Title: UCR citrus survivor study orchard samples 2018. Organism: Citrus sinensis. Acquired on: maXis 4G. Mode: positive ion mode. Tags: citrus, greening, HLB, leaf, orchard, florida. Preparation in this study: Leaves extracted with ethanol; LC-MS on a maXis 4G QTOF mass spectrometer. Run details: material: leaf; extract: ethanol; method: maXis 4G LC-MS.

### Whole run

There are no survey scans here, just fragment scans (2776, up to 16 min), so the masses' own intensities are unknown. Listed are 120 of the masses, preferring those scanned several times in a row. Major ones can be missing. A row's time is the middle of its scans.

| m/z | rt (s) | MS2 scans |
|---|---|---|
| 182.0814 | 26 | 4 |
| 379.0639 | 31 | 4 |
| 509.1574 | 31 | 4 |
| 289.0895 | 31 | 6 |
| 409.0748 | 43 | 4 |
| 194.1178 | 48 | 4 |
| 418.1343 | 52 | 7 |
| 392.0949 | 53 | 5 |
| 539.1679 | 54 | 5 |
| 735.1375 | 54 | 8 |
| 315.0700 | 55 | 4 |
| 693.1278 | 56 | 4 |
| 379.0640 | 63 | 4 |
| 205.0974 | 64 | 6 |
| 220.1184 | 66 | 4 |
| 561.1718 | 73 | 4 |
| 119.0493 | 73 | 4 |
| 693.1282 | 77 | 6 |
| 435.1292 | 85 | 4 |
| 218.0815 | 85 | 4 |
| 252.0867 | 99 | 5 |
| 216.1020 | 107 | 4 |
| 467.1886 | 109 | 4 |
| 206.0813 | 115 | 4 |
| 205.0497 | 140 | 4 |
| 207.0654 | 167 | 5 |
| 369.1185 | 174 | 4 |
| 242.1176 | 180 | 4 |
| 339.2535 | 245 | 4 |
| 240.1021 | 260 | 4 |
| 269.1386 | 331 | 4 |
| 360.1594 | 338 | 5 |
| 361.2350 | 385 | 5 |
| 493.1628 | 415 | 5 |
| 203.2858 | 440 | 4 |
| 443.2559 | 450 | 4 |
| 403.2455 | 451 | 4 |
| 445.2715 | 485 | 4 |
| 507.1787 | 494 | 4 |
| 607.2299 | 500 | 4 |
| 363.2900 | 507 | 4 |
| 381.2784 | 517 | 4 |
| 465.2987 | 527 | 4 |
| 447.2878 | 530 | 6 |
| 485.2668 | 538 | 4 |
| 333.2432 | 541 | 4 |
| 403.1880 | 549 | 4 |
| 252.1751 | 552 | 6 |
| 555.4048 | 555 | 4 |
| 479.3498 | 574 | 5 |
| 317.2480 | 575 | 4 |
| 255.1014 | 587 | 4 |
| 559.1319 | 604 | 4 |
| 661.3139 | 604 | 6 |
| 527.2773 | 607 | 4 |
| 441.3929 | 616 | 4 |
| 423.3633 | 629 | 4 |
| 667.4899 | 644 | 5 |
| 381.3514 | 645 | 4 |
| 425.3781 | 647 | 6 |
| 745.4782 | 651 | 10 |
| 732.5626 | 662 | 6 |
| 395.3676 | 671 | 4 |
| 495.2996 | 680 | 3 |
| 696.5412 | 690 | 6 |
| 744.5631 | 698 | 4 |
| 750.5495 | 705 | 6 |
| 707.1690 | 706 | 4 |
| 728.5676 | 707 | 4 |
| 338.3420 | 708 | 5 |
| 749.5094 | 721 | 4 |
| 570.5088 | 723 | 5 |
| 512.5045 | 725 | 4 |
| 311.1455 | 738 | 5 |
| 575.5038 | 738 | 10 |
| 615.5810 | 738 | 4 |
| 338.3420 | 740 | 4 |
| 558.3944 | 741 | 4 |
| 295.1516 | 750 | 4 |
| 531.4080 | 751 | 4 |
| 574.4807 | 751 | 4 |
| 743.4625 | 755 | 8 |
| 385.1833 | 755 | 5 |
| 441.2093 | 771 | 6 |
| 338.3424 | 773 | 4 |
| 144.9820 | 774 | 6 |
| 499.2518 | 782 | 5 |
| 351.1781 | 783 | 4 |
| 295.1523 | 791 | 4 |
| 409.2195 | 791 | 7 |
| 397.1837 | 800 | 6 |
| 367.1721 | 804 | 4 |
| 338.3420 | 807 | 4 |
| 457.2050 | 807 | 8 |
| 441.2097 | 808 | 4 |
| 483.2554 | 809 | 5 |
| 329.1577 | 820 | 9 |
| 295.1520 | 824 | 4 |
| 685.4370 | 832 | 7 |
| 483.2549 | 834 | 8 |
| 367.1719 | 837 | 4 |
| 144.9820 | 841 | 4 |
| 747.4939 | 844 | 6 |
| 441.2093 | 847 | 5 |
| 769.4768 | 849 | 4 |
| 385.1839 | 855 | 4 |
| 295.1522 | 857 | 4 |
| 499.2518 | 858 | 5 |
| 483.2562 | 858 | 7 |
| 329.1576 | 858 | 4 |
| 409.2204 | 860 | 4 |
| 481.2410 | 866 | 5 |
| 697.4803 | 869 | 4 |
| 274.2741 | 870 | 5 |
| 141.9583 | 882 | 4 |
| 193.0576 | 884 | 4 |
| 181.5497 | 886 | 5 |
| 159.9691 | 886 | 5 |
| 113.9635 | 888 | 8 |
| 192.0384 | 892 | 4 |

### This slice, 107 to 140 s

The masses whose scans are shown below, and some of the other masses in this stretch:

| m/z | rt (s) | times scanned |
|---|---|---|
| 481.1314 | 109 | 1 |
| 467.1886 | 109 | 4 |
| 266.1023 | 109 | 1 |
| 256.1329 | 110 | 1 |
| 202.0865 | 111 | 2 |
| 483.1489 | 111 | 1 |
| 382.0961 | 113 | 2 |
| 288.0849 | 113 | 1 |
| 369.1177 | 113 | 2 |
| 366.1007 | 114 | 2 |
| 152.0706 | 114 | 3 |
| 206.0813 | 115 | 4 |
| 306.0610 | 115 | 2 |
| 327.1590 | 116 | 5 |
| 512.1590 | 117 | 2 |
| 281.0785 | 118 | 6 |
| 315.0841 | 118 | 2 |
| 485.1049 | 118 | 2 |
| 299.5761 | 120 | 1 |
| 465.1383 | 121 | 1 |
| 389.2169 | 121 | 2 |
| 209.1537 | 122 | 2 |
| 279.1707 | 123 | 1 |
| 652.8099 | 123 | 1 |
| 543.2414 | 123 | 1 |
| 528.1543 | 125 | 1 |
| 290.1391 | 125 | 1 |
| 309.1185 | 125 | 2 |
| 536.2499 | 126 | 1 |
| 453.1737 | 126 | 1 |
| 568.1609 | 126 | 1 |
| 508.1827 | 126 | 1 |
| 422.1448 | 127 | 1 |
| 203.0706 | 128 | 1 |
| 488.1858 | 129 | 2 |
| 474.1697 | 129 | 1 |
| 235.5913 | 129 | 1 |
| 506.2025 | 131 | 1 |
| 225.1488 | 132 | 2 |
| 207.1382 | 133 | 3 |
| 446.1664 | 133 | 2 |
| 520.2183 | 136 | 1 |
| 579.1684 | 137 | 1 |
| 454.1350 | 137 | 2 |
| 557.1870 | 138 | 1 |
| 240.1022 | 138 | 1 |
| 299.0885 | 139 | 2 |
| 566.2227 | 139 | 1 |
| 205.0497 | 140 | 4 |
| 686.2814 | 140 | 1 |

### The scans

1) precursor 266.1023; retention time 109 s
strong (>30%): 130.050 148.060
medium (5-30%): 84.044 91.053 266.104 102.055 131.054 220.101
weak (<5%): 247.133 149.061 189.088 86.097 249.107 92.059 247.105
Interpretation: Assigned product ions: 148.060 C5H10NO4+, 130.050 C5H8NO3+, 84.044 C4H6NO+. Level 2: N-Phenylacetylglutamic acid | C13H15NO5 | [M+H]+ | O=C(O)CCC(NC(=O)Cc1ccccc1)C(=O)O

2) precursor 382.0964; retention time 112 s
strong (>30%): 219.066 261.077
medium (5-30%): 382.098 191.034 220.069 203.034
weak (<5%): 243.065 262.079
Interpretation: Peaks explained: 219.066 C12H11O4+, 191.034 C10H7O4+. Tentative composition C17H20NO7S+. (p = 0.78)

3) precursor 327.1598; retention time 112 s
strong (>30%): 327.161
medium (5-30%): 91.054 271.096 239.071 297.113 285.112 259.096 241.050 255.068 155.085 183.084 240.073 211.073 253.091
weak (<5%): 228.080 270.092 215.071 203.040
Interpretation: Formula candidates: C20H23O4+ 0.76. Under C20H23O4+: assigned product ions: 271.096 C16H15O4+, 239.071 C15H11O3+, 91.054 C7H7+. Precursor loses C3H6 to 285.112, C4H8 to 271.096, C5H8 to 259.096.

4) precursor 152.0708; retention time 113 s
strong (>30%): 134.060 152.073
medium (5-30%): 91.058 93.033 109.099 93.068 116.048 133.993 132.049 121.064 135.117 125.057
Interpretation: Formula candidates: C8H10NO2+ 0.94. Top candidate: [M+H]+ of C8H9NO2. Under C8H10NO2+: assigned product ions: 134.060 C8H8NO+, 93.033 C6H5O+. Precursor loses H2O to 134.060.

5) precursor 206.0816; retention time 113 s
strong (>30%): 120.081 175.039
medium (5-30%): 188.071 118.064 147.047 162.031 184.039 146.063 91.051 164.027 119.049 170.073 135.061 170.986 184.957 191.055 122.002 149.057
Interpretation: Formula candidates: C11H12NO3+ 0.96. Top candidate: [M+H]+ of C11H11NO3. Under C11H12NO3+: assigned product ions: 188.071 C11H10NO2+, 175.039 C10H7O3+, 120.081 C8H10N+, 119.049 C8H7O+, 118.064 C8H8N+. Precursor loses H2O to 188.071, CH5N to 175.039, C3H2O3 to 120.081.

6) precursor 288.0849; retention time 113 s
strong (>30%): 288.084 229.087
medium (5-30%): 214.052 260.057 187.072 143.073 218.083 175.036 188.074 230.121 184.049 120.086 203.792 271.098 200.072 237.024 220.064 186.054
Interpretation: Comes out with scan 1, and the two masses fit one molecule, C13H15NO5, as [M+H]+ there and [M+Na]+ here. So this ion is probably C13H15NNaO5+.

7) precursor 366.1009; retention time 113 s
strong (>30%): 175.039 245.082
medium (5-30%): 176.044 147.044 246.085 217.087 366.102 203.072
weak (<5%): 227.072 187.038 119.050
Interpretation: Peaks explained: 245.082 C14H13O4+, 175.039 C10H7O3+, 147.044 C9H7O2+. Tentative composition C17H20NO6S+. (p = 0.83)

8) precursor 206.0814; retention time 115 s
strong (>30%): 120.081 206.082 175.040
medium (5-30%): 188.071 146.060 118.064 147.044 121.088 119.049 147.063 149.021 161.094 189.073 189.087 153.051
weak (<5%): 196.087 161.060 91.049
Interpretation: Precursor loses H2O to 188.071, CH5N to 175.040, C2H4O2 to 146.060, C3H2O3 to 120.081. Fragments with one fitting formula: 120.081 C8H10N+, 118.064 C8H8N+. Possible markers: 120.081 (phenylalanine immonium).

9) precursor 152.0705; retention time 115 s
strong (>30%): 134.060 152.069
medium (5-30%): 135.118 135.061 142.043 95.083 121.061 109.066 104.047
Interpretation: Composition C8H10NO2+; not identified further. This scan alone may not settle the call. (p = 0.98)

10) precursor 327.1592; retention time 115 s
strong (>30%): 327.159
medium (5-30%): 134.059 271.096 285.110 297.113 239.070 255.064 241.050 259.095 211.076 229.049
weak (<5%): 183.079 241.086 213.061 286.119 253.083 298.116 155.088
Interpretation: Assigned product ions: 297.113 C18H17O4+, 285.110 C17H17O4+, 271.096 C16H15O4+, 255.064 C15H11O4+, 241.050 C14H9O4+, 239.070 C15H11O3+. Likely formula C20H22O4 ([M+H]+, ion C20H23O4+). (p = 0.93).
Ranked candidates for C20H22O4 [M+H]+:
  Dentatin, C=CC(C)(C)c1c2c(c(OC)c3ccc(=O)oc13)C=CC(C)(C)O2, p=0.29
  C=CC(C)(C)c1c(OC)c2c(c3ccc(=O)oc13)OC(C)(C)C=C2, p=0.17
  none of these, p=0.54

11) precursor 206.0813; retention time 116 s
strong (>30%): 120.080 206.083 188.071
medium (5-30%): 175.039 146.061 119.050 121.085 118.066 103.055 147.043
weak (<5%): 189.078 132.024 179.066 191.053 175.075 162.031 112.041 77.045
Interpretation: Formula candidates: C11H12NO3+ 0.97. Top candidate: [M+H]+ of C11H11NO3. Under C11H12NO3+: assigned ions: 188.071 C11H10NO2+, 175.039 C10H7O3+, 120.080 C8H10N+. Precursor loses H2O to 188.071, CH5N to 175.039, C2H4O2 to 146.061, C3H2O3 to 120.080.

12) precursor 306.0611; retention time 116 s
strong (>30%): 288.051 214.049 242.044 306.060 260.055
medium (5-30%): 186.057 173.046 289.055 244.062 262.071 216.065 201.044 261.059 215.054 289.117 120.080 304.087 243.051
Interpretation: Assigned product ions: 288.051 C14H10NO6+, 262.071 C13H12NO5+, 260.055 C13H10NO5+, 242.044 C13H8NO4+, 216.065 C12H10NO3+, 214.049 C12H8NO3+. Likely formula C14H11NO7 ([M+H]+, ion C14H12NO7+). (p = 0.85).
Ranked candidates for C14H11NO7 [M+H]+:
  2-[(8-methoxy-2-oxochromen-3-yl)amino]but-2-enedioic acid, COc1cccc2cc(NC(=CC(=O)O)C(=O)O)c(=O)oc12, p=0.08
  2-[(6-methoxy-2-oxochromen-3-yl)amino]but-2-enedioic acid, COc1ccc2oc(=O)c(NC(=CC(=O)O)C(=O)O)cc2c1, p=0.03
  none of these, p=0.89

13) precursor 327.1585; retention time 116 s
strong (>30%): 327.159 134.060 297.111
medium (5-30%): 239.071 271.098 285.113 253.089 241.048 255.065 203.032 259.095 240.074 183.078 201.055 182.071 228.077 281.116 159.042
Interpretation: Fragment formulas: 297.111 C18H17O4+, 285.113 C17H17O4+, 271.098 C16H15O4+, 241.048 C14H9O4+. Likely formula C20H22O4 ([M+H]+, ion C20H23O4+). (p = 0.93).
Ranked candidates for C20H22O4 [M+H]+:
  Dentatin, C=CC(C)(C)c1c2c(c(OC)c3ccc(=O)oc13)C=CC(C)(C)O2, p=0.29
  C=CC(C)(C)c1c(OC)c2c(c3ccc(=O)oc13)OC(C)(C)C=C2, p=0.17
  none of these, p=0.54

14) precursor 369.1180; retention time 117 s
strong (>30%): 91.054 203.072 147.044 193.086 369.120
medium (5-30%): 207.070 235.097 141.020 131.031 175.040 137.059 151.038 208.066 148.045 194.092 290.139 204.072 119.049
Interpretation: Fragments: 147.044 C9H7O2+, 91.054 C7H7+. Likely formula C17H20O9 ([M+H]+, ion C17H21O9+). (p = 0.82)

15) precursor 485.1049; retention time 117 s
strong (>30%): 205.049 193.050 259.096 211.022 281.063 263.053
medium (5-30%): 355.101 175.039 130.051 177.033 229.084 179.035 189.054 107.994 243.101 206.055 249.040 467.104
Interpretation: Formula candidates: C20H25N2O8S2+ 0.16.

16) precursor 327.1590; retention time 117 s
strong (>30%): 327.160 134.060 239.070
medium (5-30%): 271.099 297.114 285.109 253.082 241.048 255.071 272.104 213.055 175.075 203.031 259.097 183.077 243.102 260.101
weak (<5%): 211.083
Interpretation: Composition C20H23O4+; not identified further. This scan alone may not settle the call.

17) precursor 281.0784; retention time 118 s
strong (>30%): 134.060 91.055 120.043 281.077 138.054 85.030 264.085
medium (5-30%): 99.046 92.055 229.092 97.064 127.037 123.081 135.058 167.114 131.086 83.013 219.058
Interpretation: Tentative composition C15H14NaO4+. Some main peaks are unassigned, so the spectrum may be mixed.

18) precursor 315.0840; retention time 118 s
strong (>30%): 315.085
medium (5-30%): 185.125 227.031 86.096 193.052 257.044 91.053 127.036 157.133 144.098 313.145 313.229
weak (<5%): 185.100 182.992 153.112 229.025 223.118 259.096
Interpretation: Fragments with one fitting formula: 86.096 C5H12N+. Possible markers: 86.096 (leucine or isoleucine immonium).

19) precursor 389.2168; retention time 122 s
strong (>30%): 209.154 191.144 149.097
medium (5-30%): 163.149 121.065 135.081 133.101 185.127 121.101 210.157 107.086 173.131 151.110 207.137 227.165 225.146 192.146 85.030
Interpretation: Assigned product ions: 209.154 C13H21O2+, 191.144 C13H19O+, 149.097 C10H13O+, 121.065 C8H9O+. Likely formula C19H32O8 ([M+H]+, ion C19H33O8+). (p = 0.97)

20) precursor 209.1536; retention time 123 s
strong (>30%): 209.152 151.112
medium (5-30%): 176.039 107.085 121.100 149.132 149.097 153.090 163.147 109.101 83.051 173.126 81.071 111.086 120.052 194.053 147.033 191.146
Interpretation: Composition C13H21O2+; not identified further. (p = 0.99).
Ranked candidates:
  9-Epiblumenol B, CC1=CC(=O)CC(C)(C)C1(O)CCC(C)O as [M+H-H2O]+, p=0.21
  CC1=CC(=O)CC(C)(C)C1=CCC(C)O as [M+H]+, p=0.03
  CC1=CC(=O)CC(C)(C)C1C=CC(C)O as [M+H]+, p=0.03
  none of these, p=0.73

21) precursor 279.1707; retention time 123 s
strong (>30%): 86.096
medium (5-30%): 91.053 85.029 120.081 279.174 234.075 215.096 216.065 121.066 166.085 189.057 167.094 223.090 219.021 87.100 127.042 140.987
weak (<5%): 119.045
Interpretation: Fragment formulas: 166.085 C9H12NO2+, 120.081 C8H10N+, 119.045 C3H7N2O3+, 91.053 C7H7+, 86.096 C5H12N+, 85.029 C4H5O2+. Likely formula C15H22N2O3 ([M+H]+, ion C15H23N2O3+). (p = 0.92)

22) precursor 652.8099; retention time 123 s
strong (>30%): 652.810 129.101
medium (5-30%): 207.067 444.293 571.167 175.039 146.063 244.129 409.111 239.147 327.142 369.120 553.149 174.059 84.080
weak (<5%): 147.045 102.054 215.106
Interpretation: Fragments with one fitting formula: 102.054 C4H8NO2+.

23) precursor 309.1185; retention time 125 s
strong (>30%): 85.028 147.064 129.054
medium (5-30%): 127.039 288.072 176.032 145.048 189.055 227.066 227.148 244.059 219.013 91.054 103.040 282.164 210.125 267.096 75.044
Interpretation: Composition C12H21O9+; not identified further. (p = 0.99)

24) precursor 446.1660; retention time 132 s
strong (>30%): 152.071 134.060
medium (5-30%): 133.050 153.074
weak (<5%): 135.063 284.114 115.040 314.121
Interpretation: Peaks explained: 152.071 C8H10NO2+, 134.060 C8H8NO+. Likely formula C19H27NO11 ([M+H]+, ion C19H28NO11+). (p = 0.97).
Ranked candidates for C19H27NO11 [M+H]+:
  Lucuminamide, NC(=O)C(OC1OC(COC2OCC(O)C(O)C2O)C(O)C(O)C1O)c1ccccc1, p=0.07
  CNc1ccccc1C(=O)OC1OC(COC2OCC(O)C(O)C2O)C(O)C(O)C1O (in silico), p=0.05
  CNc1ccccc1C(=O)OC1OC(COC2OCC(O)(CO)C2O)C(O)C(O)C1O (in silico), p=0.03
  none of these, p=0.85

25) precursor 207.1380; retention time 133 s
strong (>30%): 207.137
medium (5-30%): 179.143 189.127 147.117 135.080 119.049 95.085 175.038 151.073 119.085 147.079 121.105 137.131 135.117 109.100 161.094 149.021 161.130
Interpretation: Assigned product ions: 189.127 C13H17O+, 179.143 C12H19O+, 147.117 C11H15+, 135.080 C9H11O+, 119.049 C8H7O+, 95.085 C7H11+. Composition C13H19O2+; not identified further. (p = 1.00)

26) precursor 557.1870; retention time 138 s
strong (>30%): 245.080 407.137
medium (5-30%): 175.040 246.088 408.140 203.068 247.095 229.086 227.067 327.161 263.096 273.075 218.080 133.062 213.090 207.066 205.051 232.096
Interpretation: Fragment formulas: 407.137 C13H27O14+, 247.095 C14H15O4+, 245.080 C14H13O4+, 175.040 C10H7O3+. Likely formula C25H32O14 ([M+H]+, ion C25H33O14+). (p = 0.94).
Ranked candidates for C25H32O14 [M+H]+:
  CC1(C)Oc2ccc3ccc(=O)oc3c2C(OC2OCC(O)C(O)C2O)C1OC1OC(CO)C(O)C(O)C1O (in silico), p=0.09
  CC1(C)Oc2ccc3ccc(=O)oc3c2C(O)C1OC1OC(COC2OCC(O)(CO)C2O)C(O)C(O)C1O, p=0.07
  CC(C)(OC1OC(COC2OCC(O)(CO)C2O)C(O)C(O)C1O)C1Oc2ccc3ccc(=O)oc3c2C1O, p=0.05
  none of these, p=0.79

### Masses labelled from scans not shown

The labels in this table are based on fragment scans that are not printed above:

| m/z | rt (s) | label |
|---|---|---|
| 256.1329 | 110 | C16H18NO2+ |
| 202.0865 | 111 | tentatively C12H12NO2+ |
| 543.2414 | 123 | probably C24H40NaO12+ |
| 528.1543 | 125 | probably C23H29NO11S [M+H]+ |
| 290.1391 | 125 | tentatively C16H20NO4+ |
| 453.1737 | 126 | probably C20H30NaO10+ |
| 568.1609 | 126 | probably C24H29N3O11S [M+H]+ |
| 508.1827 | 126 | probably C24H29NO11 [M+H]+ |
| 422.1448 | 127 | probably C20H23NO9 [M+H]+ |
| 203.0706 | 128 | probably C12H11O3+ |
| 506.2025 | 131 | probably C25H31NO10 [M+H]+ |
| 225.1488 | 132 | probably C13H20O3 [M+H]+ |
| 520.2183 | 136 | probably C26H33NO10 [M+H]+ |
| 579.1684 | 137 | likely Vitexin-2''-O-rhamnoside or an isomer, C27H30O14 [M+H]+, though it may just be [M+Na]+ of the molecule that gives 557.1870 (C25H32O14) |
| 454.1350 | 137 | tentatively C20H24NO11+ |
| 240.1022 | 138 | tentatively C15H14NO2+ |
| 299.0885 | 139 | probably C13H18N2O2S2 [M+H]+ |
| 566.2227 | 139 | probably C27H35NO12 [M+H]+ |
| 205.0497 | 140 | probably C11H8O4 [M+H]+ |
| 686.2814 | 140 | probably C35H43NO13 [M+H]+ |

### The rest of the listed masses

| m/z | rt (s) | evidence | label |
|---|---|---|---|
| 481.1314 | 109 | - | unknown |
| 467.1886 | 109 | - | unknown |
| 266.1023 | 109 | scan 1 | putatively N-Phenylacetylglutamic acid, C13H15NO5 [M+H]+ |
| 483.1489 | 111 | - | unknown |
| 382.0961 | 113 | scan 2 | tentatively C17H20NO7S+ |
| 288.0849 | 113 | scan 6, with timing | probably [M+Na]+ of the molecule that gives 266.1023 (putatively N-Phenylacetylglutamic acid) |
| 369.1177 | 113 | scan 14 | probably C17H20O9 [M+H]+ |
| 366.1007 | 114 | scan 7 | tentatively C17H20NO6S+ |
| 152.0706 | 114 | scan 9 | probably C8H10NO2+ |
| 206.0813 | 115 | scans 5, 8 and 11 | unknown |
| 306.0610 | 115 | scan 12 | probably C14H11NO7 [M+H]+ |
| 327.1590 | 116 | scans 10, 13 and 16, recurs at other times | probably C20H22O4 [M+H]+ (perhaps background, or a peak's tail) |
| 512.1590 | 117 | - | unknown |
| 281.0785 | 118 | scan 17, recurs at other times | tentatively C15H14NaO4+ (the spectrum may be mixed) (perhaps background, or a peak's tail) |
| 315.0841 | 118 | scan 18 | unknown |
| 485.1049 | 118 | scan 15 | unknown |
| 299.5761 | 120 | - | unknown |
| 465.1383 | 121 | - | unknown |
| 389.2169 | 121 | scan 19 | probably C19H32O8 [M+H]+ |
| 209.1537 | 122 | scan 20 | C13H21O2+ |
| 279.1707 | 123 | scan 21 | probably C15H22N2O3 [M+H]+ |
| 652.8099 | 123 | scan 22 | unknown |
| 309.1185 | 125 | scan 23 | C12H21O9+ |
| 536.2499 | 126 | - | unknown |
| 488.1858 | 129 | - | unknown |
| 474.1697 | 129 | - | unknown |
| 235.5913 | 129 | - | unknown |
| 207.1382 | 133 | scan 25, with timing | probably [M+H-H2O]+ of the molecule that gives 225.1488 (C13H20O3) |
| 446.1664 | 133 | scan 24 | probably C19H27NO11 [M+H]+ |
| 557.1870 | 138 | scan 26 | probably C25H32O14 [M+H]+ |

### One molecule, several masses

- At 109 s, 2 masses probably come from one molecule, putatively N-Phenylacetylglutamic acid (C13H15NO5): 266.1023 [M+H]+ and 288.0849 [M+Na]+.
- At 132 s, 2 masses probably come from one molecule, C13H20O3: 225.1488 [M+H]+ and 207.1382 [M+H-H2O]+.